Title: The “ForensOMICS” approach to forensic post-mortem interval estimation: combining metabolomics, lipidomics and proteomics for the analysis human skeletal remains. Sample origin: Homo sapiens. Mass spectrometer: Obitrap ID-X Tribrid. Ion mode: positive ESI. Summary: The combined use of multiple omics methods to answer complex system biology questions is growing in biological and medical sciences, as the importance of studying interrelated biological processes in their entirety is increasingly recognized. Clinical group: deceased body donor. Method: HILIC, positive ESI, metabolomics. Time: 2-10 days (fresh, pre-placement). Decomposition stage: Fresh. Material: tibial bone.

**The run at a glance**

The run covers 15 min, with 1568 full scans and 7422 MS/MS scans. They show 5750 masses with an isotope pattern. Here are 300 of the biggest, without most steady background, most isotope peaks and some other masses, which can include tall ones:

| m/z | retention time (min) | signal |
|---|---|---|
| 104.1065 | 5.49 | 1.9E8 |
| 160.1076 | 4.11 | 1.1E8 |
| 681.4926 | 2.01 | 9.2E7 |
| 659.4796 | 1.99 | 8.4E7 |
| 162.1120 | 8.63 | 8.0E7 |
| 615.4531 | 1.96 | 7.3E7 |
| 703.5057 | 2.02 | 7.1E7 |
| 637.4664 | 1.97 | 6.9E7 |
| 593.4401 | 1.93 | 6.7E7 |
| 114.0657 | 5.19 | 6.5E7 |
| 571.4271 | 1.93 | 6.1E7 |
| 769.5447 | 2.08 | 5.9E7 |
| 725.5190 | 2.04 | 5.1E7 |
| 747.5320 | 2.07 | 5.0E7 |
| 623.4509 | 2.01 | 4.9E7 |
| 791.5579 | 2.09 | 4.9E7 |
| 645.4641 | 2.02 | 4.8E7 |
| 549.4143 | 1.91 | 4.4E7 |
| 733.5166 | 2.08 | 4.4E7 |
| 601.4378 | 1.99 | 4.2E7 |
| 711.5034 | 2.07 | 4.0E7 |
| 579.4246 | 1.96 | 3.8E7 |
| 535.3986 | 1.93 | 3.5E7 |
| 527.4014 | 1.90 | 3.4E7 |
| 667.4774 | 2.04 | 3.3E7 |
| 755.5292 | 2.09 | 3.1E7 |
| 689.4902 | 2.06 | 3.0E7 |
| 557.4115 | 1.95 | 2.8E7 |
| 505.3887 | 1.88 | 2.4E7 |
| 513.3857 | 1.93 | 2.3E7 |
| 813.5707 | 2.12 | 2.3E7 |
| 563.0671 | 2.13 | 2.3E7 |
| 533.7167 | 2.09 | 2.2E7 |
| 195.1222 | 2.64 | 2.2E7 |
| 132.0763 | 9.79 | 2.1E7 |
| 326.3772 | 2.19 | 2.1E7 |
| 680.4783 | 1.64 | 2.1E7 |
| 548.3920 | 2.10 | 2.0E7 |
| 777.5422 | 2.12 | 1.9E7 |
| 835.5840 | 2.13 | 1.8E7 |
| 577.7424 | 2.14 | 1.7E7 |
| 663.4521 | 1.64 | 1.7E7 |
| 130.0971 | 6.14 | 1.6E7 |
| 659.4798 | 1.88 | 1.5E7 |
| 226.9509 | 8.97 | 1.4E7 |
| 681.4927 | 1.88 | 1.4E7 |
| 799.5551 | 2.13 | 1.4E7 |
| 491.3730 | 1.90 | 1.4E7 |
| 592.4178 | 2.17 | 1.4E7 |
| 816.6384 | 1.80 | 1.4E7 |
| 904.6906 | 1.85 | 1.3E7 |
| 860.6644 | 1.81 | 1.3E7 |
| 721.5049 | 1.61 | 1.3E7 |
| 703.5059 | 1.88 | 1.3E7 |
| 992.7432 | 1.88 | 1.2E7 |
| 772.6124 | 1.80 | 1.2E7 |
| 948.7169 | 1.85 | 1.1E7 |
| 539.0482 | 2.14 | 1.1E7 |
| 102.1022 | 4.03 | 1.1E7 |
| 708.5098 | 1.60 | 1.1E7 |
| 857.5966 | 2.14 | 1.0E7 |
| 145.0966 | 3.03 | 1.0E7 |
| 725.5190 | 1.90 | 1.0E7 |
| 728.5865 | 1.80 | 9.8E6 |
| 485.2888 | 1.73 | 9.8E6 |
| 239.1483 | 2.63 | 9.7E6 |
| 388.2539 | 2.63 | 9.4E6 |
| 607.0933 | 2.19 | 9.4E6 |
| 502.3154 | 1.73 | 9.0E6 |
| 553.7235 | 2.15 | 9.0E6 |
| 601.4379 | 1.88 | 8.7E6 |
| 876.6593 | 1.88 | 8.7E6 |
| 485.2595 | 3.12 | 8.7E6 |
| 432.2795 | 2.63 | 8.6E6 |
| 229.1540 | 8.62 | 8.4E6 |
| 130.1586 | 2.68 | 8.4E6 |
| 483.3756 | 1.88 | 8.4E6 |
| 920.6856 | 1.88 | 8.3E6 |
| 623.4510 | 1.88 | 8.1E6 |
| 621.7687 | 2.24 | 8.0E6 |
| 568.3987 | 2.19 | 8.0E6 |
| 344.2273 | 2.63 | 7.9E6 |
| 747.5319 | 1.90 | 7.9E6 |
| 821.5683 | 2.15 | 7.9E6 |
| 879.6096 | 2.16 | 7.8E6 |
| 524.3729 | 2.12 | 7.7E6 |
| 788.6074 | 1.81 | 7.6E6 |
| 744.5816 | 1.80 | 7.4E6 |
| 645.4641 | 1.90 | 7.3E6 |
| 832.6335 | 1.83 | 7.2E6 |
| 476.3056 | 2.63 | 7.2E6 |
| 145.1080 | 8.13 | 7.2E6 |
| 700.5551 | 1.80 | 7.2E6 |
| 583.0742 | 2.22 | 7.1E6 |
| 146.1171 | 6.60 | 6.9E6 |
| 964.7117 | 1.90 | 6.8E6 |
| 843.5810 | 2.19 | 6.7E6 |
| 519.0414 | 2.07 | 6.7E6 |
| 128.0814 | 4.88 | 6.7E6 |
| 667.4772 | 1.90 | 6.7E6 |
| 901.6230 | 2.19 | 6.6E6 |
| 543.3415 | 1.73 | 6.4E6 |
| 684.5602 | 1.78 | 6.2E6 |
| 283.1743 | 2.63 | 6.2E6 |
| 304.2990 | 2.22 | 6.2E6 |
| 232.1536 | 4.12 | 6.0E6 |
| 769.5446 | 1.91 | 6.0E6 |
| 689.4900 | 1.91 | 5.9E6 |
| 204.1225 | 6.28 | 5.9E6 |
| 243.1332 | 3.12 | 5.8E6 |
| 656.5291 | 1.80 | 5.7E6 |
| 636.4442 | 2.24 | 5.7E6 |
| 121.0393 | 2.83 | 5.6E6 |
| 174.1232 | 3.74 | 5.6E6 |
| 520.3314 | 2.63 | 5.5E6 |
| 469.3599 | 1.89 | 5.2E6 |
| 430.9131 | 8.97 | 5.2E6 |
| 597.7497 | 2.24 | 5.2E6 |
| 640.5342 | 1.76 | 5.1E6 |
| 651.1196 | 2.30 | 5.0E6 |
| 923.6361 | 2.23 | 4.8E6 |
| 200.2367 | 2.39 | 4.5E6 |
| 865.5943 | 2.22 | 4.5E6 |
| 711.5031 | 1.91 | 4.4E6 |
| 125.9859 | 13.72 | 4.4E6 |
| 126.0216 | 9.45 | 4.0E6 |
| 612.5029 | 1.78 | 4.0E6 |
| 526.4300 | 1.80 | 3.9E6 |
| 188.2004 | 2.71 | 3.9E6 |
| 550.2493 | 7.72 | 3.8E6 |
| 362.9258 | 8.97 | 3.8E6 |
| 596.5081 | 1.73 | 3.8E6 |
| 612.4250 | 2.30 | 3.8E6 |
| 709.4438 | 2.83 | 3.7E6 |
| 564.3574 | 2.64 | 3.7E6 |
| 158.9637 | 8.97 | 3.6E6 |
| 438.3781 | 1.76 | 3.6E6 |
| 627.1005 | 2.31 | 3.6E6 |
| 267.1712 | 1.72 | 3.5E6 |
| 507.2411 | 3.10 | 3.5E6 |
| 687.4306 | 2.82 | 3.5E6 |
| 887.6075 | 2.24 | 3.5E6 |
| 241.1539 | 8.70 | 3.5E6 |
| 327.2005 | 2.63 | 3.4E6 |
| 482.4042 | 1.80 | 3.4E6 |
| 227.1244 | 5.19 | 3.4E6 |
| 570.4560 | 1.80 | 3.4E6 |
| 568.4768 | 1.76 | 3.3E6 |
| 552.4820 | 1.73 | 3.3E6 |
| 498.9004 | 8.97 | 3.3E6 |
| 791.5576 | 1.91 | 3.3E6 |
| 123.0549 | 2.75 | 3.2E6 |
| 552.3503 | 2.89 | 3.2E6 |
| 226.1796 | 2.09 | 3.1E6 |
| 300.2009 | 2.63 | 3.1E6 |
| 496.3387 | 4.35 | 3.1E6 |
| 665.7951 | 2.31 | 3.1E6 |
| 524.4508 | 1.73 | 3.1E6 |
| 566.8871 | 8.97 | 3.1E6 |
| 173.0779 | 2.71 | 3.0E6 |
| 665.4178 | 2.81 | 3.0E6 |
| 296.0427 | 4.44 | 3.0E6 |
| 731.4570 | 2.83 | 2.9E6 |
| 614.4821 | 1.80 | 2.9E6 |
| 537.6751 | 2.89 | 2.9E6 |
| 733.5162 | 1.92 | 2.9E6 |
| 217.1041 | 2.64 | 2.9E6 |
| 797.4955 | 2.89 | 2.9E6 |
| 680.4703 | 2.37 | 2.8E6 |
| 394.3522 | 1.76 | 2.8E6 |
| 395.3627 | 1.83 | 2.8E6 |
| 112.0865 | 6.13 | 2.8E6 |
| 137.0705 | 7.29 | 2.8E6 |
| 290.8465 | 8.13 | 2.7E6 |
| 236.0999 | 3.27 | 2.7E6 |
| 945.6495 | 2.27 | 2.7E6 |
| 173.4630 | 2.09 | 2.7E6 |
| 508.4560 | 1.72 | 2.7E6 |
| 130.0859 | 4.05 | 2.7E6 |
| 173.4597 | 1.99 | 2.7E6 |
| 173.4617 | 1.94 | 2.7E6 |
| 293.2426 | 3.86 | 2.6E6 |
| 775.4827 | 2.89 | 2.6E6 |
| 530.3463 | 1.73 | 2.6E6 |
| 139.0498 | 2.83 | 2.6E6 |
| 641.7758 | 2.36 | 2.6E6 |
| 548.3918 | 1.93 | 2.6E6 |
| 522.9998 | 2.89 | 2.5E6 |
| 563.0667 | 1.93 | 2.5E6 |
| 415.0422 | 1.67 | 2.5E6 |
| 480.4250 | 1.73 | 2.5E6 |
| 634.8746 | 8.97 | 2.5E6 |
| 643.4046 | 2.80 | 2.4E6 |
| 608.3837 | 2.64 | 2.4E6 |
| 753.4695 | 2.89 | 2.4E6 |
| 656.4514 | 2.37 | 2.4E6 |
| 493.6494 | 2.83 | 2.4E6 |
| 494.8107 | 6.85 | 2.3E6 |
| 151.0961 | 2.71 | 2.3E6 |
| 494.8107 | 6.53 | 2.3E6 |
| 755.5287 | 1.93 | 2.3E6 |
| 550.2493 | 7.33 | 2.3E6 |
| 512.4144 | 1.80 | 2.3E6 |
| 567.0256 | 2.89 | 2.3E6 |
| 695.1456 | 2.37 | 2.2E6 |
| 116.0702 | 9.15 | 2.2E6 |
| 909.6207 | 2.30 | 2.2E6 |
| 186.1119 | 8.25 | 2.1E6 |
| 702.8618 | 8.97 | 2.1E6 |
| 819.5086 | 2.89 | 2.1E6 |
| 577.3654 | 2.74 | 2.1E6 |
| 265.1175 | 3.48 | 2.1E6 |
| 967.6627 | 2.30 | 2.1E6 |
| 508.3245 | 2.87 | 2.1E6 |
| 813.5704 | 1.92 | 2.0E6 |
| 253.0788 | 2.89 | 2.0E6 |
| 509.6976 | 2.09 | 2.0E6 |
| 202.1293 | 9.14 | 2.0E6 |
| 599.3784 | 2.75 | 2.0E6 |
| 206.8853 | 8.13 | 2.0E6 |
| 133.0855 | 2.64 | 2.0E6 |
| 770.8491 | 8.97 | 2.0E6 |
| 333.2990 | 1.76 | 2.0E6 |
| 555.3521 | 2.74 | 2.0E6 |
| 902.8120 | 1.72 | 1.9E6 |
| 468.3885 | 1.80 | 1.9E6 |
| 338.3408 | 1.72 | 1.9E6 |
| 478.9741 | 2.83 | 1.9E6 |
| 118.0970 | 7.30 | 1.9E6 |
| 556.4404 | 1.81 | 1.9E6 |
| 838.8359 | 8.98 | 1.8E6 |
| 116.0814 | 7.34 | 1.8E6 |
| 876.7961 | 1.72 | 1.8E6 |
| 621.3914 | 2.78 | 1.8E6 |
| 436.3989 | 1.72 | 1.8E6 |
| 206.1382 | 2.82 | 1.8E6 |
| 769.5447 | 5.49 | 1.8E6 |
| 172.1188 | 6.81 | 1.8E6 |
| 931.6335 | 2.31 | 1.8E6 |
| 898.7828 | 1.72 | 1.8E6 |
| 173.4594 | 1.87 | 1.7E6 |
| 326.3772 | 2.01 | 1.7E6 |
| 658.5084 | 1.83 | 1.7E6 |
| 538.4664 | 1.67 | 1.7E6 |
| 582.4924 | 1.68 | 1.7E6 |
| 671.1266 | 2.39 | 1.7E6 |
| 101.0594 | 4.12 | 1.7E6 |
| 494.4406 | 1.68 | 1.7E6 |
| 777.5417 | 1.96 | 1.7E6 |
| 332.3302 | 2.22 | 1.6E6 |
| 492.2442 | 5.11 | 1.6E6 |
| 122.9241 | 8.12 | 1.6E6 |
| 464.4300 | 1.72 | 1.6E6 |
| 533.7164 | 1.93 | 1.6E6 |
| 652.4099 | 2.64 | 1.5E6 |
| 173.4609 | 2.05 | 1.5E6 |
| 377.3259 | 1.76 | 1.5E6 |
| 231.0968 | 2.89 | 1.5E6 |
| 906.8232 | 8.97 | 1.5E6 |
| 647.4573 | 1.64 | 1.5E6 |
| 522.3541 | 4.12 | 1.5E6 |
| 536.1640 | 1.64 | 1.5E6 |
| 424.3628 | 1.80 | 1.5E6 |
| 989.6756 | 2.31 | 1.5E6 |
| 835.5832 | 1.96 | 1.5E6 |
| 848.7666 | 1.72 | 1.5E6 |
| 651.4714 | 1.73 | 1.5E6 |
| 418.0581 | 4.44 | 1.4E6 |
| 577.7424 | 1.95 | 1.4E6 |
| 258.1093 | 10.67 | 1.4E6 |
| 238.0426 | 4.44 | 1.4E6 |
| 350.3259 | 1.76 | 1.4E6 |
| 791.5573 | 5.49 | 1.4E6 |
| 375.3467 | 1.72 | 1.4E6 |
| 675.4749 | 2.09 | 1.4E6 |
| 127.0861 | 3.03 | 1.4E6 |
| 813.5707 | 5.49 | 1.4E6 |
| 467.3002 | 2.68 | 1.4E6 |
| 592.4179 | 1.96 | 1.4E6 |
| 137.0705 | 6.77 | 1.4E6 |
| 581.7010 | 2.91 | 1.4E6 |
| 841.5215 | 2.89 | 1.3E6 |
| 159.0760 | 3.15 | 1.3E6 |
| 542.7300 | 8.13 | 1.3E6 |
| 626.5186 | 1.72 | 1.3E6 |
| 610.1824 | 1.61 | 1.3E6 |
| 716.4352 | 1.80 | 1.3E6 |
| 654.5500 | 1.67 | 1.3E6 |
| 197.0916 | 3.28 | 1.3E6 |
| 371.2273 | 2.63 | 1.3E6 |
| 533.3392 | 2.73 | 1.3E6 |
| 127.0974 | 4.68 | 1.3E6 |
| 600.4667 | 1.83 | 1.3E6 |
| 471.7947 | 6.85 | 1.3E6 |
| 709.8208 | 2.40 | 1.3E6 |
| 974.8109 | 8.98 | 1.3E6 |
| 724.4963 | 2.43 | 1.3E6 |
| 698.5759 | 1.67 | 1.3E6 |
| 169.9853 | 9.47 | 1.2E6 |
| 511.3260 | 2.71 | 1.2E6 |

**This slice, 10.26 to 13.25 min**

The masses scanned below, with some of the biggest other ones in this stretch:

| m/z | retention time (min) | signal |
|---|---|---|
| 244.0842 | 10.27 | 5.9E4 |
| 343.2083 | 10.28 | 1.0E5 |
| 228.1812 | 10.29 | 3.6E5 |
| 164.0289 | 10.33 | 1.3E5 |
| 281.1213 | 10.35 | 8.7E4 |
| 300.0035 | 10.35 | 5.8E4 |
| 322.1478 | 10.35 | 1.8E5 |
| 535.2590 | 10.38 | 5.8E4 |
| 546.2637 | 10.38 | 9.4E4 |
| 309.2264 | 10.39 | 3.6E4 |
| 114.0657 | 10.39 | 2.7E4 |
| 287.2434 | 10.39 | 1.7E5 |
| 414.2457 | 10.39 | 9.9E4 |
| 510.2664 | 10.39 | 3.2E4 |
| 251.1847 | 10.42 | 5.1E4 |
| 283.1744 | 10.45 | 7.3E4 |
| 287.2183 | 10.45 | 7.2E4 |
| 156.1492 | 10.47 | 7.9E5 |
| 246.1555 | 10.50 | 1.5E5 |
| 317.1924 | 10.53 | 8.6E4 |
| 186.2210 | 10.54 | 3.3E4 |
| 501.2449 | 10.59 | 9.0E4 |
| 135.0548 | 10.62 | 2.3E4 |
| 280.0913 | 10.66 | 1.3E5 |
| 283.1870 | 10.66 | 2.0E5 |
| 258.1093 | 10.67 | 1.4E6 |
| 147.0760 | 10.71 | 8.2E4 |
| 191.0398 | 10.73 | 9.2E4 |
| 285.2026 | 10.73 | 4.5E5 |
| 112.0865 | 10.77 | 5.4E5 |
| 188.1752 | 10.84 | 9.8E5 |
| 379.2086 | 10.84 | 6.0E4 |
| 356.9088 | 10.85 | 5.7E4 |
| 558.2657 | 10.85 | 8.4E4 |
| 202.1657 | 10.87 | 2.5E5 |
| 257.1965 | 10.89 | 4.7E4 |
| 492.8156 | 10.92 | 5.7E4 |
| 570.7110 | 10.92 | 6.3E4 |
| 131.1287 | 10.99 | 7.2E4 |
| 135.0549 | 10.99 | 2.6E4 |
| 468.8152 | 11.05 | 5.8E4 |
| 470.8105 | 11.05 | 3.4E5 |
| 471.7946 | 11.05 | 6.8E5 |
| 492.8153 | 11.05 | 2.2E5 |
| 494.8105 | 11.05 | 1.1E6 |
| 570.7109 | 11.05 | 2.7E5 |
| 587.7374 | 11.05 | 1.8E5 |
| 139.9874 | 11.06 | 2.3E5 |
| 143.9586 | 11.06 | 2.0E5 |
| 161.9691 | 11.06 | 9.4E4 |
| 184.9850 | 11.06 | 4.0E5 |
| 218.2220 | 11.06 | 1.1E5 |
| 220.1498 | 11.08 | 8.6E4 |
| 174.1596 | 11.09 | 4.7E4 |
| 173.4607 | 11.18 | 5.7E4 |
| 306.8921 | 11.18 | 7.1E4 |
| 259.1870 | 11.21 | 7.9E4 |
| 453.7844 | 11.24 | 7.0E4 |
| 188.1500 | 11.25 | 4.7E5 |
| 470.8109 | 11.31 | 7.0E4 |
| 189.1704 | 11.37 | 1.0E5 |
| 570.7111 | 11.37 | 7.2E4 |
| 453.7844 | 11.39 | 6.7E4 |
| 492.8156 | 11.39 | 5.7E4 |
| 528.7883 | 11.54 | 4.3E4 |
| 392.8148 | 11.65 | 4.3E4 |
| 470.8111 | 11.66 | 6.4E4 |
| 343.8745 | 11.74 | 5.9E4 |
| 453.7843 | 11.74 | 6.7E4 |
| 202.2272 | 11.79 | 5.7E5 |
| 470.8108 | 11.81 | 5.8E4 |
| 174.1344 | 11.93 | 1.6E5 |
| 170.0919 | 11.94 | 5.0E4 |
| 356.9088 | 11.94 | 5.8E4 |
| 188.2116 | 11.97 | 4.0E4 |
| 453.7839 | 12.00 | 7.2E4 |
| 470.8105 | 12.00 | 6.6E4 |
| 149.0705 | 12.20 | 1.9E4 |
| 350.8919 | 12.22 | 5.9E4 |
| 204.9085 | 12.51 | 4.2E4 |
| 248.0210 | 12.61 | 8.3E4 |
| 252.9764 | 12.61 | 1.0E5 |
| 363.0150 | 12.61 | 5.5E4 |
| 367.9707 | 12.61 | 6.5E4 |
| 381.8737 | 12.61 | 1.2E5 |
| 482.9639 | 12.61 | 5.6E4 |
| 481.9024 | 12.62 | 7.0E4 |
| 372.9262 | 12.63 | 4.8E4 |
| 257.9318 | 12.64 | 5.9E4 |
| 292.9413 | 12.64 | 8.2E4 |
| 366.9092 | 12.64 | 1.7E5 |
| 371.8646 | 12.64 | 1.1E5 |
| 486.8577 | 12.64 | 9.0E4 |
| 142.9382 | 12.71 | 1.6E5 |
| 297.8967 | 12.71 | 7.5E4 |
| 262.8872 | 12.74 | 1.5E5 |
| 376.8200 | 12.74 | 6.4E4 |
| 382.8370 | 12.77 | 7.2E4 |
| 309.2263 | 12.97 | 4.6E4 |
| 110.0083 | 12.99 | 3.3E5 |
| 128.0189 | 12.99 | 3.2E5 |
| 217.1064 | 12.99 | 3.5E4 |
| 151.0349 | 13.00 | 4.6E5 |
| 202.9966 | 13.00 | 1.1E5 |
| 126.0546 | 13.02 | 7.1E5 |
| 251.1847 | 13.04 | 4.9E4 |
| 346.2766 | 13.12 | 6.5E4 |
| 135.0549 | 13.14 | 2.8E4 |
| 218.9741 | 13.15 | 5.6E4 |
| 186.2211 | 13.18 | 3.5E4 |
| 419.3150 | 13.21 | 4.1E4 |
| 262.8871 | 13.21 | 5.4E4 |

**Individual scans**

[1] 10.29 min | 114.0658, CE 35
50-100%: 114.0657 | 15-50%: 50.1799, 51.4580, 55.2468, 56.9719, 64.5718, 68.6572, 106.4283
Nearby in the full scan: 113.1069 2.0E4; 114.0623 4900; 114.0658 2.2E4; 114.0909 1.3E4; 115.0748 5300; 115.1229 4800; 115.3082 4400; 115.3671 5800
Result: Tentative composition C4H8N3O+. A better scan would help confirm this. Much of the strong signal is not assigned to this ion.

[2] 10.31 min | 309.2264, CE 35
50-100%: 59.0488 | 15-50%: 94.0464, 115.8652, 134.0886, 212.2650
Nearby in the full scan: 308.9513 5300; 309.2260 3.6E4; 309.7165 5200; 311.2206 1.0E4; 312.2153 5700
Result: Tentative composition C15H33O6+. A better scan would help confirm this. Much of the strong signal is not assigned to this ion.

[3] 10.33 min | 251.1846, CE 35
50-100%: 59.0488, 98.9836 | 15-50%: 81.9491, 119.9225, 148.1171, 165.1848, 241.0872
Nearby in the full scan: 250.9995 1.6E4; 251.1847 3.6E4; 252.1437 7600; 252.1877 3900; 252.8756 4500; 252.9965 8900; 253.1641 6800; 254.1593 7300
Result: Tentative composition C12H27O5+. Much of the strong signal is not assigned to this ion.

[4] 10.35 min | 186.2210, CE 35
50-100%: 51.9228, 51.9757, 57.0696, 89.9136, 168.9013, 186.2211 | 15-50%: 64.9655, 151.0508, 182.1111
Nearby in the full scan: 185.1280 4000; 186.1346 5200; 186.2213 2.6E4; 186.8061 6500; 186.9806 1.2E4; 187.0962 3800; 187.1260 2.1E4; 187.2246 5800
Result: Tentative composition C12H28N+. Much of the strong signal is not assigned to this ion.

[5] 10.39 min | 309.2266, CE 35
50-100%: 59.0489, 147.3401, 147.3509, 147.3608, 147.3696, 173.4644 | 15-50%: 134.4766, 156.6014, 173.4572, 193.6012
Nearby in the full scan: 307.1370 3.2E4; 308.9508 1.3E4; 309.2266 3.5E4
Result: Tentative composition C15H33O6+. A better scan would help confirm this. Much of the strong signal is not assigned to this ion.

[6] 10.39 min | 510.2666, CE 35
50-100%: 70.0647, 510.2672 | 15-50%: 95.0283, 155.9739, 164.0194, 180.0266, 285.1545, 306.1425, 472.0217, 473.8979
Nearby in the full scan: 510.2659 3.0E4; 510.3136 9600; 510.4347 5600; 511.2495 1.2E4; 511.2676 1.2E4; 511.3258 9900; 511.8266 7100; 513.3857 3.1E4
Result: Ion C22H36N7O7+, likely [M+H]+ of C22H35N7O7; structure open. (p = 0.78). Class: Polypeptides. A better scan would help confirm this.
Peak formulas, by exact mass: 70.0647 C4H8N+; 180.0266 C6H4N4O3+•; 285.1545 C12H21N4O4+; 306.1425 C15H20N3O4+; 510.2672 precursor

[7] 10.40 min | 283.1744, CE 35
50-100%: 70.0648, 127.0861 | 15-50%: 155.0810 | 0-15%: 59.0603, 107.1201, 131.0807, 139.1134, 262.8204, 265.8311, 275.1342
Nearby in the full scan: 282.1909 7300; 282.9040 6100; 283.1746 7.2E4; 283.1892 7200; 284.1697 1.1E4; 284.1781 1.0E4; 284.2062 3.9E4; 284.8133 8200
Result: No confident match or formula.

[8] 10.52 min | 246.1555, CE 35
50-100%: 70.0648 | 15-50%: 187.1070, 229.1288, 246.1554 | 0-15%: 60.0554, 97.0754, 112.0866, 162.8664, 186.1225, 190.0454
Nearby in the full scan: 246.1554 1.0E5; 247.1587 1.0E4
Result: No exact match. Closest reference: Arginine, N=C(N)NCCCC(N)C(=O)O ([M+H]+ 175.1190), shifted by +71.0371 (+C3H5NO). That gives C9H19N5O3 ([M+H]+). The link is tentative.
Peak formulas, by exact mass: 70.0648 C4H8N+; 97.0754 C5H9N2+; 112.0866 C5H10N3+; 186.1225 C8H16N3O2+; 187.1070 C8H15N2O3+; 229.1288 C9H17N4O3+; 246.1554 precursor

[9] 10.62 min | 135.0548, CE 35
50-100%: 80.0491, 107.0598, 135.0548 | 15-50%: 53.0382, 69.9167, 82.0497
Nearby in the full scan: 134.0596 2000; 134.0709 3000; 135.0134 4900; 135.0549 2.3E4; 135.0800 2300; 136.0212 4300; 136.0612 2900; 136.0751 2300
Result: The ion is C7H7N2O+. (p = 0.99).
Chance of each structure: 3,5-diaminobenzoic acid, Nc1cc(N)cc(C(=O)O)c1 as [M+H-H2O]+, p=0.06; 3-(5-methyl-1H-imidazol-4-yl)prop-2-ynal, Cc1[nH]cnc1C#CC=O as [M+H]+, p=0.04; 3-(1-methylimidazol-4-yl)prop-2-ynal, Cn1cnc(C#CC=O)c1 as [M+H]+, p=0.04; none of these, p=0.86
Peak formulas, by exact mass: 53.0382 C4H5+; 80.0491 C5H6N+; 107.0598 C6H7N2+; 135.0548 precursor

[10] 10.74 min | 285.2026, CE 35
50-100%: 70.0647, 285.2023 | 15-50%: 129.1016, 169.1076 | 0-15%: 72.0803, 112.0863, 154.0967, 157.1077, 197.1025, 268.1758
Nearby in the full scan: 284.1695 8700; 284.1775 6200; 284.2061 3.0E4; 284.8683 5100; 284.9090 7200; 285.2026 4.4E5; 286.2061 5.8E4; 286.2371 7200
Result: Ion C12H25N6O2+, likely [M+H]+ of C12H24N6O2; structure open. (p = 0.98). Class: Carboxylic acids and derivatives.
Chance of each structure for C12H24N6O2 [M+H]+: NC(N)=NCCCC(N)C(=O)NCC(=O)N1CCCC1 (in silico), p=0.22; none of these, p=0.78
Peak formulas, by exact mass: 70.0647 C4H8N+; 72.0803 C4H10N+; 112.0863 C5H10N3+; 129.1016 C6H13N2O+; 154.0967 C7H12N3O+; 157.1077 C6H13N4O+; 169.1076 C7H13N4O+; 197.1025 C8H13N4O2+; 268.1758 C12H22N5O2+; 285.2023 precursor

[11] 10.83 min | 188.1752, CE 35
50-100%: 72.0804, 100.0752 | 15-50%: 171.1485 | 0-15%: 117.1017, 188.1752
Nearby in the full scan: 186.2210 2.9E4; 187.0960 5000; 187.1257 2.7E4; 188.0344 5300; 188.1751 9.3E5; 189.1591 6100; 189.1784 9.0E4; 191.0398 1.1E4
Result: Putatively N1-Acetylspermidine (C9H21N3O, [M+H]+): CC(=O)NCCCNCCCCN No standard was run, so an isomer is possible. Compound class: Organic acids and derivatives / Carboximidic acids and derivatives.
Peak formulas, by exact mass: 72.0804 C4H10N+ (*CCCCN); 100.0752 C5H10NO+ (*CCCNC(C)=O); 117.1017 C5H13N2O+ (*NCCCNC(C)=O); 171.1485 C9H19N2O+; 188.1752 precursor

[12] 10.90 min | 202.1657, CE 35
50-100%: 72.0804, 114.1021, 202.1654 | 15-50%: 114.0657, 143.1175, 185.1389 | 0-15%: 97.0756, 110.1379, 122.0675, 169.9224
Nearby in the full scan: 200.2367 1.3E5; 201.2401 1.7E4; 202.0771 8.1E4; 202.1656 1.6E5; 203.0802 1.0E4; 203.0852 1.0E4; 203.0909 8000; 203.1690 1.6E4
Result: Ion C8H20N5O+, likely [M+H]+ of C8H19N5O; structure open. (p = 0.96). Class: Carboxylic acids and derivatives.
Chance of each structure for C8H19N5O [M+H]+: N=C(N)NCCCCNC(=O)CCN (in silico), p=0.06; 2-amino-N-[4-(diaminomethylideneamino)butyl]propanamide, CC(N)C(=O)NCCCCN=C(N)N (in silico), p=0.04; CNCC(=O)NCCCCNC(=N)N (in silico), p=0.04; none of these, p=0.86
Peak formulas, by exact mass: 72.0804 C4H10N+; 97.0756 C5H9N2+; 114.0657 C4H8N3O+; 114.1021 C5H12N3+; 143.1175 C7H15N2O+; 185.1389 C8H17N4O+; 202.1654 precursor

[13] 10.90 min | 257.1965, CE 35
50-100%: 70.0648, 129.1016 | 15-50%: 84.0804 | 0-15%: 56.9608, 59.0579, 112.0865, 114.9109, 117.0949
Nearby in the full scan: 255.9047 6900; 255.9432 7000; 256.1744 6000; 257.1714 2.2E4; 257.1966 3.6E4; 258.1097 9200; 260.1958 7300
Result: The ion is C12H25N4O2+. (p = 1.00). Class: Carboxylic acids and derivatives.
Peak formulas, by exact mass: 70.0648 C4H8N+; 84.0804 C5H10N+; 112.0865 C5H10N3+; 129.1016 C6H13N2O+

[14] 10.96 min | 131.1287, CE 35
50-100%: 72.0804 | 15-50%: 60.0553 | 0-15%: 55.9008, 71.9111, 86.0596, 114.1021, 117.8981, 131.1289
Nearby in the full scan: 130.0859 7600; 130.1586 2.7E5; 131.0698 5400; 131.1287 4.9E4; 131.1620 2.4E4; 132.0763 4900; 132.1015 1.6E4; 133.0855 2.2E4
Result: Best structure, with high confidence: Agmatine, N=C(N)NCCCCN (C5H14N4, [M+H]+). (p = 0.93). Class: Organonitrogen compounds.
Chance of each structure for C5H14N4 [M+H]+: Agmatine, N=C(N)NCCCCN, p=0.93; none of these, p=0.07
Peak formulas, by exact mass: 72.0804 C4H10N+ (*CCCCN); 114.1021 C5H12N3+; 131.1289 precursor

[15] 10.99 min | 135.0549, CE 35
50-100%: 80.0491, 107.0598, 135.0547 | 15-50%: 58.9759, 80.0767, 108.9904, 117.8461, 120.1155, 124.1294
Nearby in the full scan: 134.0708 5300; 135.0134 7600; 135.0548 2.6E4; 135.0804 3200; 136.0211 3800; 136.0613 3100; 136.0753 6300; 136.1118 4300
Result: The ion is C7H7N2O+. (p = 0.97).
Chance of each structure for C7H6N2O [M+H]+: 3-(5-methyl-1H-imidazol-4-yl)prop-2-ynal, Cc1[nH]cnc1C#CC=O, p=0.20; 3-(1-methylimidazol-4-yl)prop-2-ynal, Cn1cnc(C#CC=O)c1, p=0.05; 1H-pyrrolo[3,2-c]pyridin-2-ol, Oc1cc2cnccc2[nH]1, p=0.04; none of these, p=0.71
Peak formulas, by exact mass: 80.0491 C5H6N+; 107.0598 C6H7N2+; 135.0547 precursor

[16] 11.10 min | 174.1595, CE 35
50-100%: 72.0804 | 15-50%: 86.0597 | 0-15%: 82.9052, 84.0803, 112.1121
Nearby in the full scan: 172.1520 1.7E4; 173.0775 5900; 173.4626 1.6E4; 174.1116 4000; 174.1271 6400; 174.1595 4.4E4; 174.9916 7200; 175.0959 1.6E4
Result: Ion C8H20N3O+, likely [M+H]+ of C8H19N3O; structure open. (p = 0.92).
Peak formulas, by exact mass: 72.0804 C4H10N+; 84.0803 C5H10N+; 86.0597 C4H8NO+; 112.1121 C7H14N+

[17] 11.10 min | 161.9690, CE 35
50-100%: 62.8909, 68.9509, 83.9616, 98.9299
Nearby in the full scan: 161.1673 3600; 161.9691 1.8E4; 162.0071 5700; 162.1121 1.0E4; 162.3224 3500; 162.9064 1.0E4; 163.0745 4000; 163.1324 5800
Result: Reads as inorganic or metal-containing ion. (p = 0.65) The spectrum may be mixed.

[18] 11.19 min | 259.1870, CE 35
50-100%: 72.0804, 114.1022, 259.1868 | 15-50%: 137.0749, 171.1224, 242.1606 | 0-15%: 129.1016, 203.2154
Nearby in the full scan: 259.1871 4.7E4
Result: Ion C10H23N6O2+, likely [M+H]+ of C10H22N6O2; structure open. (p = 0.95). Class: Carboxylic acids and derivatives.
Chance of each structure for C10H22N6O2 [M+H]+: CC(N)C(=O)NCC(=O)NCCCCN=C(N)N (in silico), p=0.19; none of these, p=0.81
Peak formulas, by exact mass: 72.0804 C4H10N+; 114.1022 C5H12N3+; 129.1016 C6H13N2O+; 171.1224 C7H15N4O+; 242.1606 C10H20N5O2+; 259.1868 precursor

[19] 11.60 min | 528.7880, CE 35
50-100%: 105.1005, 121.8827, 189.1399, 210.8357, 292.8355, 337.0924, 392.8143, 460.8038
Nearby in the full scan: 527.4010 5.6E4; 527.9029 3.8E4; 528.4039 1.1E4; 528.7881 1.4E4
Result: Reads as inorganic or metal-containing ion. (p = 0.65)

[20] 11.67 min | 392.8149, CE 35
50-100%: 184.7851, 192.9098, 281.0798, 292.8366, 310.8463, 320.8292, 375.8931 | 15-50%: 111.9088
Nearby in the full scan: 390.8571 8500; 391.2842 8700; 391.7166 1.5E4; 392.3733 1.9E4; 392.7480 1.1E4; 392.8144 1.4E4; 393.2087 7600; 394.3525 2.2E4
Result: Reads as inorganic or metal-containing ion. (p = 0.65) The spectrum may be mixed.

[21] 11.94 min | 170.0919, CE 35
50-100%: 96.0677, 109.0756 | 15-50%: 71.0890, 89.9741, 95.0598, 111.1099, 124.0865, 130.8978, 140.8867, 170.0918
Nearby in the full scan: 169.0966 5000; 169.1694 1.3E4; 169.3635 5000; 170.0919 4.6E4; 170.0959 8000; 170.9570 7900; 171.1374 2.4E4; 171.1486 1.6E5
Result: Ion C7H12N3O2+, likely [M+H]+ of C7H11N3O2; structure open. (p = 0.90).
Chance of each structure for C7H11N3O2 [M+H]+: 1-Methyl-L-histidine, Cn1cnc(CC(N)C(=O)O)c1, p=0.13; 3-methylhistidine, Cn1cncc1CC(N)C(=O)O, p=0.05; none of these, p=0.82
Peak formulas, by exact mass: 95.0598 C5H7N2+; 109.0756 C6H9N2+; 124.0865 C6H10N3+; 170.0918 precursor

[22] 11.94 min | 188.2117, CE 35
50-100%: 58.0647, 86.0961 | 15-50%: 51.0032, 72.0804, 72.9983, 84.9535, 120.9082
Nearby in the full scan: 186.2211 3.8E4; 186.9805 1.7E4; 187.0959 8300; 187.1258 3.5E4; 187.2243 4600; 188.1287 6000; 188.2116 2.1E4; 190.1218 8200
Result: The ion is C10H26N3+. (p = 0.99). Class: Organonitrogen compounds.
Peak formulas, by exact mass: 58.0647 C3H8N+; 72.0804 C4H10N+; 86.0961 C5H12N+

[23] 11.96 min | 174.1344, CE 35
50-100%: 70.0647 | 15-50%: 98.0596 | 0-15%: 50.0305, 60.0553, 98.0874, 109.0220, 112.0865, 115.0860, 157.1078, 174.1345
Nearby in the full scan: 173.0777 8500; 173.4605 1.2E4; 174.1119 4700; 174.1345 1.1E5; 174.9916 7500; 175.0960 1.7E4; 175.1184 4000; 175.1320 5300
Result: Ion C6H16N5O+, likely [M+H]+ of C6H15N5O; structure open. (p = 0.98).
Chance of each structure for C6H15N5O [M+H]+: 2-amino-5-carbamimidamidopentanimidic acid, N=C(N)NCCCC(N)C(N)=O, p=0.44; none of these, p=0.56
Peak formulas, by exact mass: 70.0647 C4H8N+; 112.0865 C5H10N3+; 115.0860 C5H11N2O+; 157.1078 C6H13N4O+; 174.1345 precursor

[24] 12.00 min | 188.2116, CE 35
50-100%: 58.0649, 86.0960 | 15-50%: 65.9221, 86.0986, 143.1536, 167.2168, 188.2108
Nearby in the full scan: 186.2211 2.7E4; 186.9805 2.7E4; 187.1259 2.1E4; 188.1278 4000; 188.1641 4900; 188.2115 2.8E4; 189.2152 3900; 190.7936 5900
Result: The ion is C10H26N3+. (p = 1.00). Class: Organonitrogen compounds.
Peak formulas, by exact mass: 58.0649 C3H8N+; 86.0960 C5H12N+; 143.1536 C8H19N2+; 188.2108 precursor

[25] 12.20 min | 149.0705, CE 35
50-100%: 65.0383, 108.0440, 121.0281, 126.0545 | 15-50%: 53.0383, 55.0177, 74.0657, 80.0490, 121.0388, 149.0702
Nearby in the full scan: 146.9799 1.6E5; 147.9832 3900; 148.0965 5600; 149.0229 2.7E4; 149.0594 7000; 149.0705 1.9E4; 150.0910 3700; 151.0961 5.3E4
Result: The ion is C8H9N2O+. (p = 0.99).
Peak formulas, by exact mass: 53.0383 C4H5+; 55.0177 C3H3O+; 65.0383 C5H5+; 80.0490 C5H6N+; 108.0440 C6H6NO+; 121.0388 C6H5N2O+; 149.0702 precursor

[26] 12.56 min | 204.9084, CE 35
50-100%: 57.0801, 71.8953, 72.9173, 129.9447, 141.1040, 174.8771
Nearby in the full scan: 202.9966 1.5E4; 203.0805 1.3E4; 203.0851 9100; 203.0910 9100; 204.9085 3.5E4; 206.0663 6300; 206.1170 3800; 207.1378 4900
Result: Reads as inorganic or metal-containing ion. (p = 0.65)

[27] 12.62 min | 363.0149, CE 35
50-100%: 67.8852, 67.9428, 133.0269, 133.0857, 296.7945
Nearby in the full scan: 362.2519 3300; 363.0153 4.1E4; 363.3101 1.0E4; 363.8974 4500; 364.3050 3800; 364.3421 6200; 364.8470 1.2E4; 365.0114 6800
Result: Tentative composition C16H14Cl2NaO4+. Much of the strong signal is not assigned to this ion.

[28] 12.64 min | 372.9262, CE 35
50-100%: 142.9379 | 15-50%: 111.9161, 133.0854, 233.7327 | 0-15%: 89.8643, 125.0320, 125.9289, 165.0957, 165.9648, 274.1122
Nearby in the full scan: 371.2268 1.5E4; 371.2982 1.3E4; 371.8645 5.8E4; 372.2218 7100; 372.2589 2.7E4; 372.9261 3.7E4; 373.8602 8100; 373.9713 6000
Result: Reads as inorganic or metal-containing ion. (p = 0.65)

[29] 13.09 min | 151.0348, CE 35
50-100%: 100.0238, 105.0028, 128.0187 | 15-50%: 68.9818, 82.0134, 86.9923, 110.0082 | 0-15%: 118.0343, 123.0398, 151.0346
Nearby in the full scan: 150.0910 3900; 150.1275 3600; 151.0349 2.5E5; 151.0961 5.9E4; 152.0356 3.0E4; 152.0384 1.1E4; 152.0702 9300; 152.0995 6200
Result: Likely magnesium adduct ion: MgC5H7N2O2+. (p = 0.79)

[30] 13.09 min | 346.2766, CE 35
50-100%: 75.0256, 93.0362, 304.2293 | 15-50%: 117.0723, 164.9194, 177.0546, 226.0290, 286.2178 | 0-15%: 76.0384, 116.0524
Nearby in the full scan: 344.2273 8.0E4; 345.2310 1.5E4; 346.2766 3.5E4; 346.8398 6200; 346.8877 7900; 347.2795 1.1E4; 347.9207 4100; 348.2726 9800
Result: Precursor loses C3H6 to 304.2293. Candidate ion formulas, none certain: C19H40NO2S+, score 0.21.

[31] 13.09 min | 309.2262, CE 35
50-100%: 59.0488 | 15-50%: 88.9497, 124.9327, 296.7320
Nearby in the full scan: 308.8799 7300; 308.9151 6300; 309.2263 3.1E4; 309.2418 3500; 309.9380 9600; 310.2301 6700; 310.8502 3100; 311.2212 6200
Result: [M+H]+ of C15H32O6; best candidate, uncertain: PPG (5), CC(O)COC(C)COC(C)COC(C)COC(C)CO. (p = 0.51).
Chance of each structure for C15H32O6 [M+H]+: PPG (5), CC(O)COC(C)COC(C)COC(C)COC(C)CO, p=0.51; none of these, p=0.49
Peak formulas, by exact mass: 59.0488 C3H7O+

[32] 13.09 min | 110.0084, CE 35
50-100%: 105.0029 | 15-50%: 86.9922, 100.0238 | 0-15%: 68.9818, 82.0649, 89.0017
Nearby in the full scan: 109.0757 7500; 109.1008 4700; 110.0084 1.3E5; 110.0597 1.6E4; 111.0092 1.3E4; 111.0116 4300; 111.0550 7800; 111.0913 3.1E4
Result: Likely magnesium adduct ion: MgC3H4NO2+. (p = 0.97)

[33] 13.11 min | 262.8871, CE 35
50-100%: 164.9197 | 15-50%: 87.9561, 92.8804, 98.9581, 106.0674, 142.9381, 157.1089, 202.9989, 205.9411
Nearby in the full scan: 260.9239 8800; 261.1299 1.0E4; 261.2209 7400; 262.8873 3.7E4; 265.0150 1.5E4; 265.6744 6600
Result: Reads as inorganic or metal-containing ion. (p = 0.65)

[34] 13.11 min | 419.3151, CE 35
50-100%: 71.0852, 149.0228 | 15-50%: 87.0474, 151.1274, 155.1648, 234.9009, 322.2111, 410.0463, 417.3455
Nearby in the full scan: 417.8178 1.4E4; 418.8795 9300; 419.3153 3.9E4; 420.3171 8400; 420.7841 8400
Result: Tentative composition C26H43O4+. (p = 0.66).
Peak formulas, by exact mass: 71.0852 C5H11+; 149.0228 C8H5O3+

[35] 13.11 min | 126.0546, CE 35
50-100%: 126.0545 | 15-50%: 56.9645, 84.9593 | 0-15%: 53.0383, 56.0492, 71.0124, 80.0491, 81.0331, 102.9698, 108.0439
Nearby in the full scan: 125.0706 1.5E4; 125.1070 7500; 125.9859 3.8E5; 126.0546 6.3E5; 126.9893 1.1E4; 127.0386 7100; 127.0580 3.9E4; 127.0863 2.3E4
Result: Ion C6H8NO2+, likely [M+H]+ of C6H7NO2; structure open.

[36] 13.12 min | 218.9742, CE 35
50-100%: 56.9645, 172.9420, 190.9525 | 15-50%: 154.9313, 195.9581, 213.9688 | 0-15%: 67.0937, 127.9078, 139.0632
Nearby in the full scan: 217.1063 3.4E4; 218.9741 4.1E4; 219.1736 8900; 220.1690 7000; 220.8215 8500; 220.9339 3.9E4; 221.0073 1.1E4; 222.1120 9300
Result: Reads as inorganic or metal-containing ion. (p = 0.80)

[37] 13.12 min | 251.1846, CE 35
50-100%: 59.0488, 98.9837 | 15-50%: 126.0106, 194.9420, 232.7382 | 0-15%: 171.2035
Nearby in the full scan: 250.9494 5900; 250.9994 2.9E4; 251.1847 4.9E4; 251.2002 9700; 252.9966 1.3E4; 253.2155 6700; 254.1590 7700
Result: The ion is C12H27O5+. A better scan would help confirm this.

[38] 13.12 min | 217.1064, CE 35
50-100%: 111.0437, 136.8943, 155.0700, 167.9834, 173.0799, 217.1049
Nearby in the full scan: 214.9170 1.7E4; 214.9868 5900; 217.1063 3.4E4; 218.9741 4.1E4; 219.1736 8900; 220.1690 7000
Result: Ion C10H17O5+, likely [M+H]+ of C10H16O5; structure open. A better scan would help confirm this. (p = 0.76).
Peak formulas, by exact mass: 111.0437 C6H7O2+; 155.0700 C8H11O3+; 173.0799 C8H13O4+; 217.1049 precursor

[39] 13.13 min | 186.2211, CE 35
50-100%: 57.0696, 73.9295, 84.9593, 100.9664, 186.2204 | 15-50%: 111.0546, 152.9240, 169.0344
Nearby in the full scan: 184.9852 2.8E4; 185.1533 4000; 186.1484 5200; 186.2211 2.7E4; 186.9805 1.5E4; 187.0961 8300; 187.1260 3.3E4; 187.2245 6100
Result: Tentative composition C12H28N+. Much of the strong signal is not assigned to this ion.

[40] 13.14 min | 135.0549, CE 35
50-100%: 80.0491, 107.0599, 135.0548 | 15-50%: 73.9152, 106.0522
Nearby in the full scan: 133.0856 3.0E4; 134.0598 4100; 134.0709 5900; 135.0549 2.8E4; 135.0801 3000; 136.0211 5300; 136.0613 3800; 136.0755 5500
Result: Ion C7H7N2O+, likely [M+H]+ of C7H6N2O; structure open. (p = 0.90).
Peak formulas, by exact mass: 80.0491 C5H6N+; 106.0522 C6H6N2+•; 107.0599 C6H7N2+; 135.0548 precursor

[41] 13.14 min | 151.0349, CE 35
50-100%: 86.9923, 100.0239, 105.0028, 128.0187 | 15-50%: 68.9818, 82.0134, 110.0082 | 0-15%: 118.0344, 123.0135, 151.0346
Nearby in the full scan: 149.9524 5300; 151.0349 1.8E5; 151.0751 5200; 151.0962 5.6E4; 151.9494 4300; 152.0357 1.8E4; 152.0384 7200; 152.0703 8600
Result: Likely magnesium adduct ion: MgC5H7N2O2+. (p = 0.79)

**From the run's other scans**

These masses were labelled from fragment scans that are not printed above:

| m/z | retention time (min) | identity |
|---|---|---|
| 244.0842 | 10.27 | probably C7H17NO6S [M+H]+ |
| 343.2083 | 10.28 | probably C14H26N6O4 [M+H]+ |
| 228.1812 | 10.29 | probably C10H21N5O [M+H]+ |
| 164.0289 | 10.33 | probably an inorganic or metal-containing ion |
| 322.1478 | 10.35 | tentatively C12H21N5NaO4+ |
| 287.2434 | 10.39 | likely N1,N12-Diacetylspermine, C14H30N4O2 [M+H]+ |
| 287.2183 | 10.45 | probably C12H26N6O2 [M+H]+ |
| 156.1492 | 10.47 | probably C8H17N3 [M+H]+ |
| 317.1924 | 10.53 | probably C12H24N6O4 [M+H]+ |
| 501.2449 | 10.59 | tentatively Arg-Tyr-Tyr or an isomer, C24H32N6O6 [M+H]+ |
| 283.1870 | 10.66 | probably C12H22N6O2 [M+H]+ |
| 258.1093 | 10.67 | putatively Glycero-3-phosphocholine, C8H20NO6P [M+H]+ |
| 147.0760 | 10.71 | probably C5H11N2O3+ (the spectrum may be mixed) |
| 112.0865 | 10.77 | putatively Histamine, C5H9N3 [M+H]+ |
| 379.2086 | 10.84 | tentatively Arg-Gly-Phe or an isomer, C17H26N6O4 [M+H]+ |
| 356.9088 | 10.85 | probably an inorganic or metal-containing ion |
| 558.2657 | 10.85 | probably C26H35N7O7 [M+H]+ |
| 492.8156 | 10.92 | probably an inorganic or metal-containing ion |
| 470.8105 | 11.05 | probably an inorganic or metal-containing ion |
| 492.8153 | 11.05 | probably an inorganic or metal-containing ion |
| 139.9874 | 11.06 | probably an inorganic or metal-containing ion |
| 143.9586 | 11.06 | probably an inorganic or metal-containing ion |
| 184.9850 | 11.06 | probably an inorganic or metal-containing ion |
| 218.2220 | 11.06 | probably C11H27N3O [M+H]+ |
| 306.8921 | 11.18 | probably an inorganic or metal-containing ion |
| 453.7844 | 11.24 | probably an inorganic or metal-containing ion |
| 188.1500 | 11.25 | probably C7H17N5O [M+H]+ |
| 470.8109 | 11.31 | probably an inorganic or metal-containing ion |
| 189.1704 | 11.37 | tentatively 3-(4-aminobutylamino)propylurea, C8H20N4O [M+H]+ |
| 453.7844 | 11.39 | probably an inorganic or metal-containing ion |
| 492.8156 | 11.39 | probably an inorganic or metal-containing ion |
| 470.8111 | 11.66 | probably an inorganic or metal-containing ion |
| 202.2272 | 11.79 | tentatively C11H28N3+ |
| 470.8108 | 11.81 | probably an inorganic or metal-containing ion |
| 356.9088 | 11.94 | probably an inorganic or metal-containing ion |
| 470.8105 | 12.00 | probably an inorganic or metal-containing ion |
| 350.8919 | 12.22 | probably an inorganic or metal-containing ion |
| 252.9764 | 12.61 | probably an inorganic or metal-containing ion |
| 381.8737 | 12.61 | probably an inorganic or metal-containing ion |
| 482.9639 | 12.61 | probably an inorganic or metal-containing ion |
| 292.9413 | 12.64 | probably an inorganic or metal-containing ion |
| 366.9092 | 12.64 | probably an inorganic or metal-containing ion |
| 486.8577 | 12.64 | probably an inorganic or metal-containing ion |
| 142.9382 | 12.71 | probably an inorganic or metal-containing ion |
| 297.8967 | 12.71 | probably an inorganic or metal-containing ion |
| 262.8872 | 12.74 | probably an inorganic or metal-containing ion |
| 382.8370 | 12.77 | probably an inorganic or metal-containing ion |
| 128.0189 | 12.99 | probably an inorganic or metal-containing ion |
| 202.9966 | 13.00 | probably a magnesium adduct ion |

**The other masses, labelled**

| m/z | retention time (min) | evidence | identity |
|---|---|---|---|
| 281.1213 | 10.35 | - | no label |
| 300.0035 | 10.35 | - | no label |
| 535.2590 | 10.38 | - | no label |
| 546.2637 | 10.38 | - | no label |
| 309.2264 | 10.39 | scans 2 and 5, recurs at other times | tentatively C15H33O6+ (the spectrum may be mixed) (perhaps background, or a peak's tail) |
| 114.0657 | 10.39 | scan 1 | tentatively C4H8N3O+ (the spectrum may be mixed) |
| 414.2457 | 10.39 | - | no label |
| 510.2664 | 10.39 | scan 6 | probably C22H35N7O7 [M+H]+ |
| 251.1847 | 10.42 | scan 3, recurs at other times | tentatively C12H27O5+ (the spectrum may be mixed) (perhaps background, or a peak's tail) |
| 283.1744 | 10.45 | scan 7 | no label |
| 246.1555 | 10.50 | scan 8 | probably C9H19N5O3 [M+H]+ |
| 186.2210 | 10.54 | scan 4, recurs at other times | tentatively C12H28N+ (the spectrum may be mixed) (perhaps background, or a peak's tail) |
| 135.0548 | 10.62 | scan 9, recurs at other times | C7H7N2O+ (perhaps background, or a peak's tail) |
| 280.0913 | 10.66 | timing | probably [M+Na]+ of the molecule that gives 258.1093 (putatively Glycero-3-phosphocholine) |
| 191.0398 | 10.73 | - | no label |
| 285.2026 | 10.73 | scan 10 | probably C12H24N6O2 [M+H]+ |
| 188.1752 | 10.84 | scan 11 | putatively N1-Acetylspermidine, C9H21N3O [M+H]+ |
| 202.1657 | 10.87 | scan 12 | probably C8H19N5O [M+H]+ |
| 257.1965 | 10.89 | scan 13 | C12H25N4O2+ |
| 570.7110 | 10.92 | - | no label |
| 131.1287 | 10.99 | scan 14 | Agmatine, C5H14N4 [M+H]+ |
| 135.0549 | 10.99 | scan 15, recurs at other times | C7H7N2O+ (perhaps background, or a peak's tail) |
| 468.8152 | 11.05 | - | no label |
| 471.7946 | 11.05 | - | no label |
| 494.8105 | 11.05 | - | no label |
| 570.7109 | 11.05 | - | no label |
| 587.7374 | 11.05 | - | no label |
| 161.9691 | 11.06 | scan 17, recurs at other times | probably an inorganic or metal-containing ion (perhaps background, or a peak's tail) |
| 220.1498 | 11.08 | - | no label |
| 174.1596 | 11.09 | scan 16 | probably C8H19N3O [M+H]+ |
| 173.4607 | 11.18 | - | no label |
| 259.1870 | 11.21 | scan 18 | probably C10H22N6O2 [M+H]+ |
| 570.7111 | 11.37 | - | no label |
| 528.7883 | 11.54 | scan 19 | probably an inorganic or metal-containing ion |
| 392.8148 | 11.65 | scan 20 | probably an inorganic or metal-containing ion |
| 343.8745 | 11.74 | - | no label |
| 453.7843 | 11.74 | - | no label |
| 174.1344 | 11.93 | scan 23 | probably C6H15N5O [M+H]+ |
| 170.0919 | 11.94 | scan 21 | probably C7H11N3O2 [M+H]+ |
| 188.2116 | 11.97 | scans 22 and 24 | C10H26N3+ |
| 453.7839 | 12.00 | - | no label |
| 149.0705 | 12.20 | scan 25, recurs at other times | C8H9N2O+ (perhaps background, or a peak's tail) |
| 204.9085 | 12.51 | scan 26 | probably an inorganic or metal-containing ion |
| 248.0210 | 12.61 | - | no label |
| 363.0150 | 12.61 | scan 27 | tentatively C16H14Cl2NaO4+ (the spectrum may be mixed) |
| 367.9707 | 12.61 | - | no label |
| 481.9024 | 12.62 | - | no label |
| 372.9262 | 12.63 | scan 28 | probably an inorganic or metal-containing ion |
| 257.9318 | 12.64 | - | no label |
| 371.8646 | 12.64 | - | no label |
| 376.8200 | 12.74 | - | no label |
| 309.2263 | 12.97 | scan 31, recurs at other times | tentatively PPG (5), C15H32O6 [M+H]+, usually a lab contaminant (perhaps background, or a peak's tail) |
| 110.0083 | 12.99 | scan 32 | probably a magnesium adduct ion |
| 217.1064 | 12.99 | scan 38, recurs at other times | probably C10H16O5 [M+H]+ (perhaps background, or a peak's tail) |
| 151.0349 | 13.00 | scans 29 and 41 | probably a magnesium adduct ion |
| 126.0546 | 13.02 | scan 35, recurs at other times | probably C6H7NO2 [M+H]+ (perhaps background, or a peak's tail) |
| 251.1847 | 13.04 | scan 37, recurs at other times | probably C12H27O5+ (perhaps background, or a peak's tail) |
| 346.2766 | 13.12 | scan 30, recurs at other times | no label (perhaps background, or a peak's tail) |
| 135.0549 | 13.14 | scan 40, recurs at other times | probably C7H6N2O [M+H]+ (perhaps background, or a peak's tail) |
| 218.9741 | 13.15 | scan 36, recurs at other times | probably an inorganic or metal-containing ion (perhaps background, or a peak's tail) |
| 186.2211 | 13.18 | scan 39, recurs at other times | tentatively C12H28N+ (the spectrum may be mixed) (perhaps background, or a peak's tail) |
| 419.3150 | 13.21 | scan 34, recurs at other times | tentatively C26H43O4+ (perhaps background, or a peak's tail) |
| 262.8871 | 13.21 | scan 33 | probably an inorganic or metal-containing ion |

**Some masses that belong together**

- At 10.67 min, 2 masses probably come from one molecule, putatively Glycero-3-phosphocholine (C8H20NO6P): 258.1093 [M+H]+ and 280.0913 [M+Na]+.